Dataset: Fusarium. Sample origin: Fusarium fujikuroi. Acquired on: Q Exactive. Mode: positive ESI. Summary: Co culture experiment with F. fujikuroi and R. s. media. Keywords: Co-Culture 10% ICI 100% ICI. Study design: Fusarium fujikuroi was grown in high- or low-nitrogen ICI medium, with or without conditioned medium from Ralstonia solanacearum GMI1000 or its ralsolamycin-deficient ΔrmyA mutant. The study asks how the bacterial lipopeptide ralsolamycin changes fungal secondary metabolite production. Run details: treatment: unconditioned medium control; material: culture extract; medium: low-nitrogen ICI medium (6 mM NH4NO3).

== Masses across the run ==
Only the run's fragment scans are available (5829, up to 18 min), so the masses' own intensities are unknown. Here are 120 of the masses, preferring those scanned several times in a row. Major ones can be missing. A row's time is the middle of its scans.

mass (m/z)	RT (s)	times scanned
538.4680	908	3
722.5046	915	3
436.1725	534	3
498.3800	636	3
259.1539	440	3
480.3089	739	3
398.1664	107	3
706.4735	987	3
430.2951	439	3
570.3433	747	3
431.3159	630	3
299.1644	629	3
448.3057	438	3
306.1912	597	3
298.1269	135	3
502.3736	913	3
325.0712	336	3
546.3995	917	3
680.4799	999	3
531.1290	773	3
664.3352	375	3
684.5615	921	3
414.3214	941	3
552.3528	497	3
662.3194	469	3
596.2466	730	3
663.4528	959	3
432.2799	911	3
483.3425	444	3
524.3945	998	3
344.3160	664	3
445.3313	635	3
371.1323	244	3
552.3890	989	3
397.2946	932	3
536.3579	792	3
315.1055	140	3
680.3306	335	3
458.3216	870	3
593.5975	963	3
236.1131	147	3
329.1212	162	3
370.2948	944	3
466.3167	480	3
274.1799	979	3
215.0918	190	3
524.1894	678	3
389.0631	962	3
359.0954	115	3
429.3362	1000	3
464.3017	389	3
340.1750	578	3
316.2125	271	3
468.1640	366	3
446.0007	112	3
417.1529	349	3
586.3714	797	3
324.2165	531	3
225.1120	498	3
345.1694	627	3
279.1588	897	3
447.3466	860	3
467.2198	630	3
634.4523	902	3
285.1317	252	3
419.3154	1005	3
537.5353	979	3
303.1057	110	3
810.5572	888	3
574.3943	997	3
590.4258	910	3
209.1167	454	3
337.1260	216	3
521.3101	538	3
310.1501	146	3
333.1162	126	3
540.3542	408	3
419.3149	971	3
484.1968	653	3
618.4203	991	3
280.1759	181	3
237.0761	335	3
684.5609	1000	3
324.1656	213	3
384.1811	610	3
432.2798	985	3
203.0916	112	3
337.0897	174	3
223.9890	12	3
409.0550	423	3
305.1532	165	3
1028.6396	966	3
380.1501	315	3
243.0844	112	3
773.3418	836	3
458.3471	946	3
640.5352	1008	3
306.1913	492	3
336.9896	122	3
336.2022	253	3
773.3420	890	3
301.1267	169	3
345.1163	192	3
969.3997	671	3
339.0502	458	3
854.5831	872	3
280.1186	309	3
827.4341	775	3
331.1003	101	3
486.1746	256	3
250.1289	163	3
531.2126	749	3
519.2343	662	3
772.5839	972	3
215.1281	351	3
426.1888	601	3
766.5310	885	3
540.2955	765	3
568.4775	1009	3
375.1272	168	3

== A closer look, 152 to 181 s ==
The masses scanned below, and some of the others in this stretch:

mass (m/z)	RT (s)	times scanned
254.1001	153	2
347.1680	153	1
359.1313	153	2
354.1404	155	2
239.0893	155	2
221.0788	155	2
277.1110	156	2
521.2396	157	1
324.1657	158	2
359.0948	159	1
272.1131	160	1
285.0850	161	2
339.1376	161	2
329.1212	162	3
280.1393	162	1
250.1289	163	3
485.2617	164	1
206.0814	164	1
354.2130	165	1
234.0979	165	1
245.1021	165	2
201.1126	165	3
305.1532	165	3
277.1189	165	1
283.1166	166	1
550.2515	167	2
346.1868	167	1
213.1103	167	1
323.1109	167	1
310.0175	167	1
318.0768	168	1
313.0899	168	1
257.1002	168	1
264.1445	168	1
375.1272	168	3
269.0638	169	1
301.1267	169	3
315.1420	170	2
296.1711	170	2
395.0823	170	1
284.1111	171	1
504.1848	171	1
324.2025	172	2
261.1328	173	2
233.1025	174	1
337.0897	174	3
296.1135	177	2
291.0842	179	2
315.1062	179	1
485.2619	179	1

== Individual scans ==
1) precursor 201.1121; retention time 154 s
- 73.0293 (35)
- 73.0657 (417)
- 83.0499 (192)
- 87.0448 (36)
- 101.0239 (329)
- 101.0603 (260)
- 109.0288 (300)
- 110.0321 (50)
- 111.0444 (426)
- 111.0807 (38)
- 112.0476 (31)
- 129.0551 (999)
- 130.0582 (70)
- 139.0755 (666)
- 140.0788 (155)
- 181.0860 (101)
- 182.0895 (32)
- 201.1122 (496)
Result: Composition C10H17O4+; not identified further. Confidence 0.97.
Peak assignments:
  201.1122: C10H17O4+ precursor
  139.0755: C8H11O2+ (C2H6O2 lost)
  129.0551: C6H9O3+ (C4H8O lost)
  111.0444: C6H7O2+ (C4H10O2 lost)
  109.0288: C6H5O2+
  101.0603: C5H9O2+
  101.0239: C4H5O3+
  83.0499: C5H7O+
  73.0657: C4H9O+
Possible structures for C10H16O4 [M+H]+ (probability):
  1,6-dioxacyclododecane-7,12-dione, O=C1CCCCC(=O)OCCCCO1, p=0.10
  none of these, p=0.90

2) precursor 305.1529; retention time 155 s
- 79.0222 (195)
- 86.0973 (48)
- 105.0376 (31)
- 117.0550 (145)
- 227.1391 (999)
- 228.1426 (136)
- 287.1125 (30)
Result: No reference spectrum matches. Formula candidates: C13H25N2O4S+ 0.76. If right, neutral C13H24N2O4S, [M+H]+. Assuming C13H25N2O4S+: assigned ions: 227.1391 C11H19N2O3+, 117.0550 C5H9O3+, 86.0973 C5H12N+, 79.0222 C2H7OS+.

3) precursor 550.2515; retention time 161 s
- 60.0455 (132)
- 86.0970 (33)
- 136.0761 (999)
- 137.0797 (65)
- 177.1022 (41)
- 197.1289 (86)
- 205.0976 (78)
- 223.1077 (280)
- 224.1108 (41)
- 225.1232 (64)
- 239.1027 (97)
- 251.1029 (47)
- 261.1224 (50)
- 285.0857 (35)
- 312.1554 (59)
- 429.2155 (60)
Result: Ion C25H36N5O9+, likely [M+H]+ of C25H35N5O9; structure open. Confidence 0.96. Class: Polypeptides.
Peak assignments:
  312.1554: C14H22N3O5+
  251.1029: C12H15N2O4+
  239.1027: C11H15N2O4+
  225.1232: C11H17N2O3+
  223.1077: C11H15N2O3+
  205.0976: C11H13N2O2+
  197.1289: C10H17N2O2+
  177.1022: C10H13N2O+
  136.0761: C8H10NO+
  60.0455: C2H6NO+
Possible structures for C25H35N5O9 [M+H]+ (probability):
  CC(C)CC(NC(=O)C1CCC(=O)N1)C(=O)NC(CO)C(=O)NC(Cc1ccc(O)cc1)C(=O)NCC(=O)O (in silico), p=0.12
  CCC(C)C(NC(=O)C1CCC(=O)N1)C(=O)NC(CO)C(=O)NC(Cc1ccc(O)cc1)C(=O)NCC(=O)O (in silico), p=0.04
  none of these, p=0.84

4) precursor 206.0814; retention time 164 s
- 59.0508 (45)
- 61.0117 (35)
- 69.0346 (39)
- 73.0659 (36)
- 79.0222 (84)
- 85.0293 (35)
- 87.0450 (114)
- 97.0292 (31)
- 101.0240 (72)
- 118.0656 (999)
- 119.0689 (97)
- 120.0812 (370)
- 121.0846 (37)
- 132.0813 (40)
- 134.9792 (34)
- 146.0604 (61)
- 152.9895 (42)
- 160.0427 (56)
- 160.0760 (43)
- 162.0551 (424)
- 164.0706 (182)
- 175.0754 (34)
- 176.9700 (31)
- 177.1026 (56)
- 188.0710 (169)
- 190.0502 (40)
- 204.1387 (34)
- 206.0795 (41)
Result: Ion C11H12NO3+, likely [M+H]+ of C11H11NO3; structure open. Confidence 0.92.
Peak assignments:
  206.0795: C11H12NO3+ precursor
  188.0710: C11H10NO2+ (H2O lost)
  164.0706: C9H10NO2+ (C2H2O lost)
  162.0551: C9H8NO2+ (C2H4O lost)
  160.0760: C10H10NO+ (CH2O2 lost)
  146.0604: C9H8NO+ (C2H4O2 lost)
  120.0812: C8H10N+ (C3H2O3 lost)
  118.0656: C8H8N+ (C3H4O3 lost)
  101.0240: C4H5O3+
  87.0450: C4H7O2+

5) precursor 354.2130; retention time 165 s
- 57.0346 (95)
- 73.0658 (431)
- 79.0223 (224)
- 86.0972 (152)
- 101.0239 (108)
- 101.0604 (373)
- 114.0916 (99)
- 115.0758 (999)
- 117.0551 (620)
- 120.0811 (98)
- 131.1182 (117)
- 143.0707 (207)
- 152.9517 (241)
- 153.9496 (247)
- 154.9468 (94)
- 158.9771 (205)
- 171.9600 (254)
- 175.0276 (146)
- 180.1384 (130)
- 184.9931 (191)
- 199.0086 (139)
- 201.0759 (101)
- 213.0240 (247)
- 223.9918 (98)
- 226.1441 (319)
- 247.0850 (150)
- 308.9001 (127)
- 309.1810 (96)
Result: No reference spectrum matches. Formula candidates: C15H32NO8+ 0.13. Small ions: 143.0707 C7H11O3+, 120.0811 C8H10N+, 117.0551 C5H9O3+, 115.0758 C6H11O2+, 114.0916 C6H12NO+, 101.0604 C5H9O2+, 101.0239 C4H5O3+, 86.0972 C5H12N+.

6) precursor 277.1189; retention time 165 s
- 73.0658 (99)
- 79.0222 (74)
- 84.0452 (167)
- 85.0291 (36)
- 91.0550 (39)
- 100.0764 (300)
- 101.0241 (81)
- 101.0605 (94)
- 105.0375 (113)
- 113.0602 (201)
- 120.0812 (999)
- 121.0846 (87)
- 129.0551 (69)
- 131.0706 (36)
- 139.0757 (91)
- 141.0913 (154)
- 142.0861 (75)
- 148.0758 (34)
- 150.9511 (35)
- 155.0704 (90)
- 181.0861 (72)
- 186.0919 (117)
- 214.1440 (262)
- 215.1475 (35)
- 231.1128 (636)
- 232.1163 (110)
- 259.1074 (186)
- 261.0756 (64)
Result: Ion C14H17N2O4+, likely [M+H]+ of C14H16N2O4; structure open. Confidence 0.93.
Peak assignments:
  259.1074: C14H15N2O3+ (H2O lost)
  231.1128: C13H15N2O2+ (CH2O2 lost)
  186.0919: C12H12NO+ (C2H5NO3 lost)
  181.0861: C10H13O3+ (C4H4N2O lost)
  155.0704: C8H11O3+
  142.0861: C7H12NO2+
  141.0913: C8H13O2+
  139.0757: C8H11O2+
  129.0551: C6H9O3+
  120.0812: C8H10N+
  113.0602: C6H9O2+
  101.0605: C5H9O2+
  101.0241: C4H5O3+
  100.0764: C5H10NO+
  84.0452: C4H6NO+
  73.0658: C4H9O+
Possible structures for C14H16N2O4 [M+H]+ (probability):
  3-(5-benzyl-3,6-dioxopiperazin-2-yl)propanoic acid, O=C(O)CCC1NC(=O)C(Cc2ccccc2)NC1=O, p=0.19
  none of these, p=0.81

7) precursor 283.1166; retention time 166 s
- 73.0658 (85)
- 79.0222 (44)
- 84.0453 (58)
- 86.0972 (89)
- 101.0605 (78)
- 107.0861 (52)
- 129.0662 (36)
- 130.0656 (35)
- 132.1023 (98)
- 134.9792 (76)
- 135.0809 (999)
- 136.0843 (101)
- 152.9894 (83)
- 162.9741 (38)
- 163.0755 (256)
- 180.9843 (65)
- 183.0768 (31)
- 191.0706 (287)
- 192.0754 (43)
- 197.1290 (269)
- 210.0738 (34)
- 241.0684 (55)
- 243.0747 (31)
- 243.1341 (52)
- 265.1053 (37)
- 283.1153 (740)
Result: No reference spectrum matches. Formula candidates: C14H19O6+ 0.78. If right, neutral C14H18O6, [M+H]+. Assuming C14H19O6+: assigned product ions: 191.0706 C11H11O3+, 163.0755 C10H11O2+, 135.0809 C9H11O+, 107.0861 C8H11+, 101.0605 C5H9O2+, 73.0658 C4H9O+.

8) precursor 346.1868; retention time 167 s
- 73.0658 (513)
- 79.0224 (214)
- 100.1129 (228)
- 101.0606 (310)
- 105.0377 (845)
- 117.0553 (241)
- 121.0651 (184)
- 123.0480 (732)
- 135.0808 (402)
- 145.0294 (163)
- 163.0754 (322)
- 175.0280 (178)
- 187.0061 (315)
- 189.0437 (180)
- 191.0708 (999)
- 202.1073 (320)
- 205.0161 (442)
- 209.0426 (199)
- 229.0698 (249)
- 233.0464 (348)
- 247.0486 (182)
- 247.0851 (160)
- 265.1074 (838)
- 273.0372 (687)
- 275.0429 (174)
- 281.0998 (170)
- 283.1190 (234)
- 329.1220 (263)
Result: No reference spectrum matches. No confident formula. Small ions: 135.0808 C9H11O+, 121.0651 C8H9O+, 117.0553 C5H9O3+, 101.0606 C5H9O2+, 100.1129 C6H14N+, 73.0658 C4H9O+.

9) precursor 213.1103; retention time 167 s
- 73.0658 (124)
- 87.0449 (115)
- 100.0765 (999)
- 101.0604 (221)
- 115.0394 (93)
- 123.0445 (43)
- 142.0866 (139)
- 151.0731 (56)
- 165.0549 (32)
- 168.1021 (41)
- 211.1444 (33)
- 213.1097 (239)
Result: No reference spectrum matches. No confident formula. Small ions: 142.0866 C7H12NO2+, 101.0604 C5H9O2+, 87.0449 C4H7O2+, 73.0658 C4H9O+.

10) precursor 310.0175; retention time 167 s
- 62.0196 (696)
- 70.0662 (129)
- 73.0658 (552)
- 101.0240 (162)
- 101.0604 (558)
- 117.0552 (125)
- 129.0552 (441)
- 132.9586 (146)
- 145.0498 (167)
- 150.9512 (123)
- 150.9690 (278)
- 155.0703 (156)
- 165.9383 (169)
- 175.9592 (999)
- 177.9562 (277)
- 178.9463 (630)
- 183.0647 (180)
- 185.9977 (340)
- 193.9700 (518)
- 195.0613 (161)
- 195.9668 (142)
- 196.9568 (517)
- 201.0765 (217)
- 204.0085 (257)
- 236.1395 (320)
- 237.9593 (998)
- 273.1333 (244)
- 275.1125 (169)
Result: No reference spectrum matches. No confident formula. Small ions: 101.0604 C5H9O2+, 101.0240 C4H5O3+, 73.0658 C4H9O+.

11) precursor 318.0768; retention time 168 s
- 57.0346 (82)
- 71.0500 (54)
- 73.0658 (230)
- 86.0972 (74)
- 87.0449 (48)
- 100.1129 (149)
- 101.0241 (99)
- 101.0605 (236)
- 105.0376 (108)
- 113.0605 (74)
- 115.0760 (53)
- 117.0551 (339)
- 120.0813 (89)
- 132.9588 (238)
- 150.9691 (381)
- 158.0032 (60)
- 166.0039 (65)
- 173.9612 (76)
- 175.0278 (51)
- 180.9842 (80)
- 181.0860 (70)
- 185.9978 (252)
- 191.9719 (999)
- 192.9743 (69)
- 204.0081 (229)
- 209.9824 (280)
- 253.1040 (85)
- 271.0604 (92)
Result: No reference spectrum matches. No confident formula. Small ions: 120.0813 C8H10N+, 117.0551 C5H9O3+, 115.0760 C6H11O2+, 113.0605 C6H9O2+, 101.0605 C5H9O2+, 101.0241 C4H5O3+, 100.1129 C6H14N+, 86.0972 C5H12N+, 73.0658 C4H9O+, 71.0500 C4H7O+.

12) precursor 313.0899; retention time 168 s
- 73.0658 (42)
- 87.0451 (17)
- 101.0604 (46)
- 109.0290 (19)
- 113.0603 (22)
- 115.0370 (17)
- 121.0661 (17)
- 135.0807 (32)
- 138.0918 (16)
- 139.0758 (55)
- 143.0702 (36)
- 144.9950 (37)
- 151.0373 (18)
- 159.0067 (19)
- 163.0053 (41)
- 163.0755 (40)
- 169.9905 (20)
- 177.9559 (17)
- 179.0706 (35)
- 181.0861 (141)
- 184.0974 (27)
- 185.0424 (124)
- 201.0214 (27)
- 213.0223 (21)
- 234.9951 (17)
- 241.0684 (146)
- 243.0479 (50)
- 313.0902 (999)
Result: Tentative composition C12H18NaO8+. Another ion of the same compound would help confirm this. Confidence 0.54.
Peak assignments:
  313.0902: C12H18NaO8+ precursor
  243.0479: C8H12NaO7+ (C4H6O lost)
  241.0684: C9H14NaO6+ (C3H4O2 lost)
  185.0424: C6H10NaO5+
  181.0861: C10H13O3+
  179.0706: C10H11O3+
  163.0755: C10H11O2+
  151.0373: C6H8NaO3+
  143.0702: C7H11O3+
  139.0758: C8H11O2+
  135.0807: C9H11O+
  121.0661: C8H9O+
  115.0370: C3H8NaO3+
  113.0603: C6H9O2+
  109.0290: C6H5O2+
  101.0604: C5H9O2+
  87.0451: C4H7O2+
  73.0658: C4H9O+

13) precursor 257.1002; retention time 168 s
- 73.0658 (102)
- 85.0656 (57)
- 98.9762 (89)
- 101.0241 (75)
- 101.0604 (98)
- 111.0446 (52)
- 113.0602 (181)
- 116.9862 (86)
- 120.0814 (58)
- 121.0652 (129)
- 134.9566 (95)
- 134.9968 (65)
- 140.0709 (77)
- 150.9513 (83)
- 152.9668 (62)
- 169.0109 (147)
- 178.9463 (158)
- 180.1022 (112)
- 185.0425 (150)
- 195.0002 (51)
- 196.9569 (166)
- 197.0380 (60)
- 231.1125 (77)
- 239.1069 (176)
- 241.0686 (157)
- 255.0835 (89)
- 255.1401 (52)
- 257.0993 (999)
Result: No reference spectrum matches. No confident formula. Small ions: 121.0652 C8H9O+, 120.0814 C8H10N+, 113.0602 C6H9O2+, 101.0604 C5H9O2+, 101.0241 C4H5O3+, 85.0656 C5H9O+, 73.0658 C4H9O+.

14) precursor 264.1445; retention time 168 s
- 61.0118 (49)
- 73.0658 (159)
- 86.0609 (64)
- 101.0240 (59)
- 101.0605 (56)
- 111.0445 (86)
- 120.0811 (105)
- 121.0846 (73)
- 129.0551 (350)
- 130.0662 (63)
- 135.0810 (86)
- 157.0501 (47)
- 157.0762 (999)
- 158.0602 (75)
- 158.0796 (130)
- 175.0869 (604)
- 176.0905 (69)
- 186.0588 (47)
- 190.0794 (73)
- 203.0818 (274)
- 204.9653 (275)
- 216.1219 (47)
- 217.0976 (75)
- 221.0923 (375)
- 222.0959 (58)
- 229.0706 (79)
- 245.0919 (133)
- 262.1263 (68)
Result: Tentative composition C11H22NO6+. This scan alone may not settle the call. Much of the strong signal is not assigned to this ion.

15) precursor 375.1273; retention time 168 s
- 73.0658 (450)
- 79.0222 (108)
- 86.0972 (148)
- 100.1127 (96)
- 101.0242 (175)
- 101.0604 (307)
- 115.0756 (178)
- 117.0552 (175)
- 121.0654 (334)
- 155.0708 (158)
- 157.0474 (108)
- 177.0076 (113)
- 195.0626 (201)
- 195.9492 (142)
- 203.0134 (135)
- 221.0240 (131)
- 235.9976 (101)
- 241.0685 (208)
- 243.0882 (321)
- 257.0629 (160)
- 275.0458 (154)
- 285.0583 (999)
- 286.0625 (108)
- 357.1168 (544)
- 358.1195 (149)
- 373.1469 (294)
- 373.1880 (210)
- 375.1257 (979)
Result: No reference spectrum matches. No confident formula. Neutral losses: H2O to 357.1168. Small ions: 155.0708 C8H11O3+, 121.0654 C8H9O+, 117.0552 C5H9O3+, 115.0756 C6H11O2+, 101.0604 C5H9O2+, 101.0242 C4H5O3+, 100.1127 C6H14N+, 86.0972 C5H12N+, 73.0658 C4H9O+.

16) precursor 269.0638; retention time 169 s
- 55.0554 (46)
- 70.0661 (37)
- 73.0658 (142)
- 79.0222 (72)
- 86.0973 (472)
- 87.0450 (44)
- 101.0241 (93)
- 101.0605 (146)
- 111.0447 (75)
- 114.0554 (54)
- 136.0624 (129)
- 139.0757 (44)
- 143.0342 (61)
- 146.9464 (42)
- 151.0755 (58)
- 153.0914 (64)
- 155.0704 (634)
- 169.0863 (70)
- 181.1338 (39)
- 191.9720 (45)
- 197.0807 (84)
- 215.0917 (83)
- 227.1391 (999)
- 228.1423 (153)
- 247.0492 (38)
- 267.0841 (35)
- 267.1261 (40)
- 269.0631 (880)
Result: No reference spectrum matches. No confident formula. Small ions: 114.0554 C5H8NO2+, 111.0447 C6H7O2+, 101.0605 C5H9O2+, 101.0241 C4H5O3+, 73.0658 C4H9O+.

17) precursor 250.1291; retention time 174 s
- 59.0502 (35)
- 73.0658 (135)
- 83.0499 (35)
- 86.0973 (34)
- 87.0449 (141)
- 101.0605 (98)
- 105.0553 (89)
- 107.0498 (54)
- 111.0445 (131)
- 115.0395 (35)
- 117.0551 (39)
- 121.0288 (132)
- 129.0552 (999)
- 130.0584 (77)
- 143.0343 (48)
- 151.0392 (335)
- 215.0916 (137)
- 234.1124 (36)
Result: Tentative composition C10H20NO6+. Confidence 0.72.
Peak assignments:
  215.0916: C10H15O5+ (H2O + NH3 lost)
  151.0392: C8H7O3+
  129.0552: C6H9O3+
  121.0288: C7H5O2+
  111.0445: C6H7O2+
  107.0498: C7H7O+
  105.0553: C4H9O3+
  101.0605: C5H9O2+
  87.0449: C4H7O2+
  73.0658: C4H9O+

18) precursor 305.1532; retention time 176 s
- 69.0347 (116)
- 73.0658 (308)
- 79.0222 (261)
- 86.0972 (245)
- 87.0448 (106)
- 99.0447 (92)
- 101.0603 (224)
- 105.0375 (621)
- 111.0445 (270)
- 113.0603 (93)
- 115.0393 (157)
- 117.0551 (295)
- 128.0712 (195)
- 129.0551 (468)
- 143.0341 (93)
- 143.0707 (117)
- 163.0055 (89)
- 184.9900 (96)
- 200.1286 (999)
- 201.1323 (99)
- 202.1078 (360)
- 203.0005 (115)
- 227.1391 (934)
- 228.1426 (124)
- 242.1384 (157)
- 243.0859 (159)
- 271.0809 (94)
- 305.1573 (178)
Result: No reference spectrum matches. Formula candidates: C13H25N2O4S+ 0.25. Small ions: 143.0707 C7H11O3+, 129.0551 C6H9O3+, 128.0712 C6H10NO2+, 117.0551 C5H9O3+, 115.0393 C5H7O3+, 113.0603 C6H9O2+, 111.0445 C6H7O2+, 101.0603 C5H9O2+, 99.0447 C5H7O2+, 87.0448 C4H7O2+, 86.0972 C5H12N+.

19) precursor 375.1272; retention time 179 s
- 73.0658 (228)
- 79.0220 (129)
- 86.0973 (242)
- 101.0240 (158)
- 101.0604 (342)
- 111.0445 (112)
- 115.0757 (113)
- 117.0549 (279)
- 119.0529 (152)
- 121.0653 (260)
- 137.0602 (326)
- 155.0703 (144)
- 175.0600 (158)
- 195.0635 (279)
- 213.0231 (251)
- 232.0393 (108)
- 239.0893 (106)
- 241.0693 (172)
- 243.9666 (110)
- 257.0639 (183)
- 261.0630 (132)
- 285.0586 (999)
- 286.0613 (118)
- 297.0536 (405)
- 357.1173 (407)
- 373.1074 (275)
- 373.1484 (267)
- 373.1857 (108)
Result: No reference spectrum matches. No confident formula. Neutral losses: H2O to 357.1173, C6H12O6 to 195.0635. Small ions: 121.0653 C8H9O+, 117.0549 C5H9O3+, 115.0757 C6H11O2+, 111.0445 C6H7O2+, 101.0604 C5H9O2+, 101.0240 C4H5O3+, 86.0973 C5H12N+, 73.0658 C4H9O+.

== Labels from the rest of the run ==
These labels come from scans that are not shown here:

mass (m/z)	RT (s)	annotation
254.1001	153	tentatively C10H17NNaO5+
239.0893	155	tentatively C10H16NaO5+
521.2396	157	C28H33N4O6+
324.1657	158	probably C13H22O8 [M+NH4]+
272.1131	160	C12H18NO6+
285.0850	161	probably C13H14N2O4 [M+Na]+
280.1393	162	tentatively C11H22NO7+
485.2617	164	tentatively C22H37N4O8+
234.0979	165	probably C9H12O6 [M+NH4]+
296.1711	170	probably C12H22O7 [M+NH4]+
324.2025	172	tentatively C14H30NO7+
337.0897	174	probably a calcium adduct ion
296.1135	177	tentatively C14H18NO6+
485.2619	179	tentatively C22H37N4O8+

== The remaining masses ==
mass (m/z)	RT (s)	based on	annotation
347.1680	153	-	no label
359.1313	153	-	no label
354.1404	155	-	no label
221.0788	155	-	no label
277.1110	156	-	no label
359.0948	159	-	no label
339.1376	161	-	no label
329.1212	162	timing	probably [M+Na]+ of the molecule that gives 324.1657 (C13H22O8)
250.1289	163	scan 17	tentatively C10H20NO6+
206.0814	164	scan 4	probably C11H11NO3 [M+H]+
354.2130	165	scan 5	no label
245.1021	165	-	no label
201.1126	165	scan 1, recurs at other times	C10H17O4+ (perhaps background, or a peak's tail)
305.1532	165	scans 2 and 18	no label
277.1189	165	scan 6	probably C14H16N2O4 [M+H]+
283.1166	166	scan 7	no label
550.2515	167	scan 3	probably C25H35N5O9 [M+H]+
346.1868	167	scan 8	no label
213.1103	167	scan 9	no label
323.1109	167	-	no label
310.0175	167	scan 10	no label
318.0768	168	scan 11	no label
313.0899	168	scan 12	tentatively C12H18NaO8+
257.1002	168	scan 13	no label
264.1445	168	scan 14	tentatively C11H22NO6+ (the spectrum may be mixed)
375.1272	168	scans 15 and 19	no label
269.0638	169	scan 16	no label
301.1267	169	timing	probably [M+Na]+ of the molecule that gives 296.1711 (C12H22O7)
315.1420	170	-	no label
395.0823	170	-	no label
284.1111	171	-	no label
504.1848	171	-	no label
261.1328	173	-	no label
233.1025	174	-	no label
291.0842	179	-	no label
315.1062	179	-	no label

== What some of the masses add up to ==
- At 158 s, 2 masses probably come from one molecule, C13H22O8: 324.1657 [M+NH4]+ and 329.1212 [M+Na]+.
- At 170 s, 2 masses probably come from one molecule, C12H22O7: 296.1711 [M+NH4]+ and 301.1267 [M+Na]+.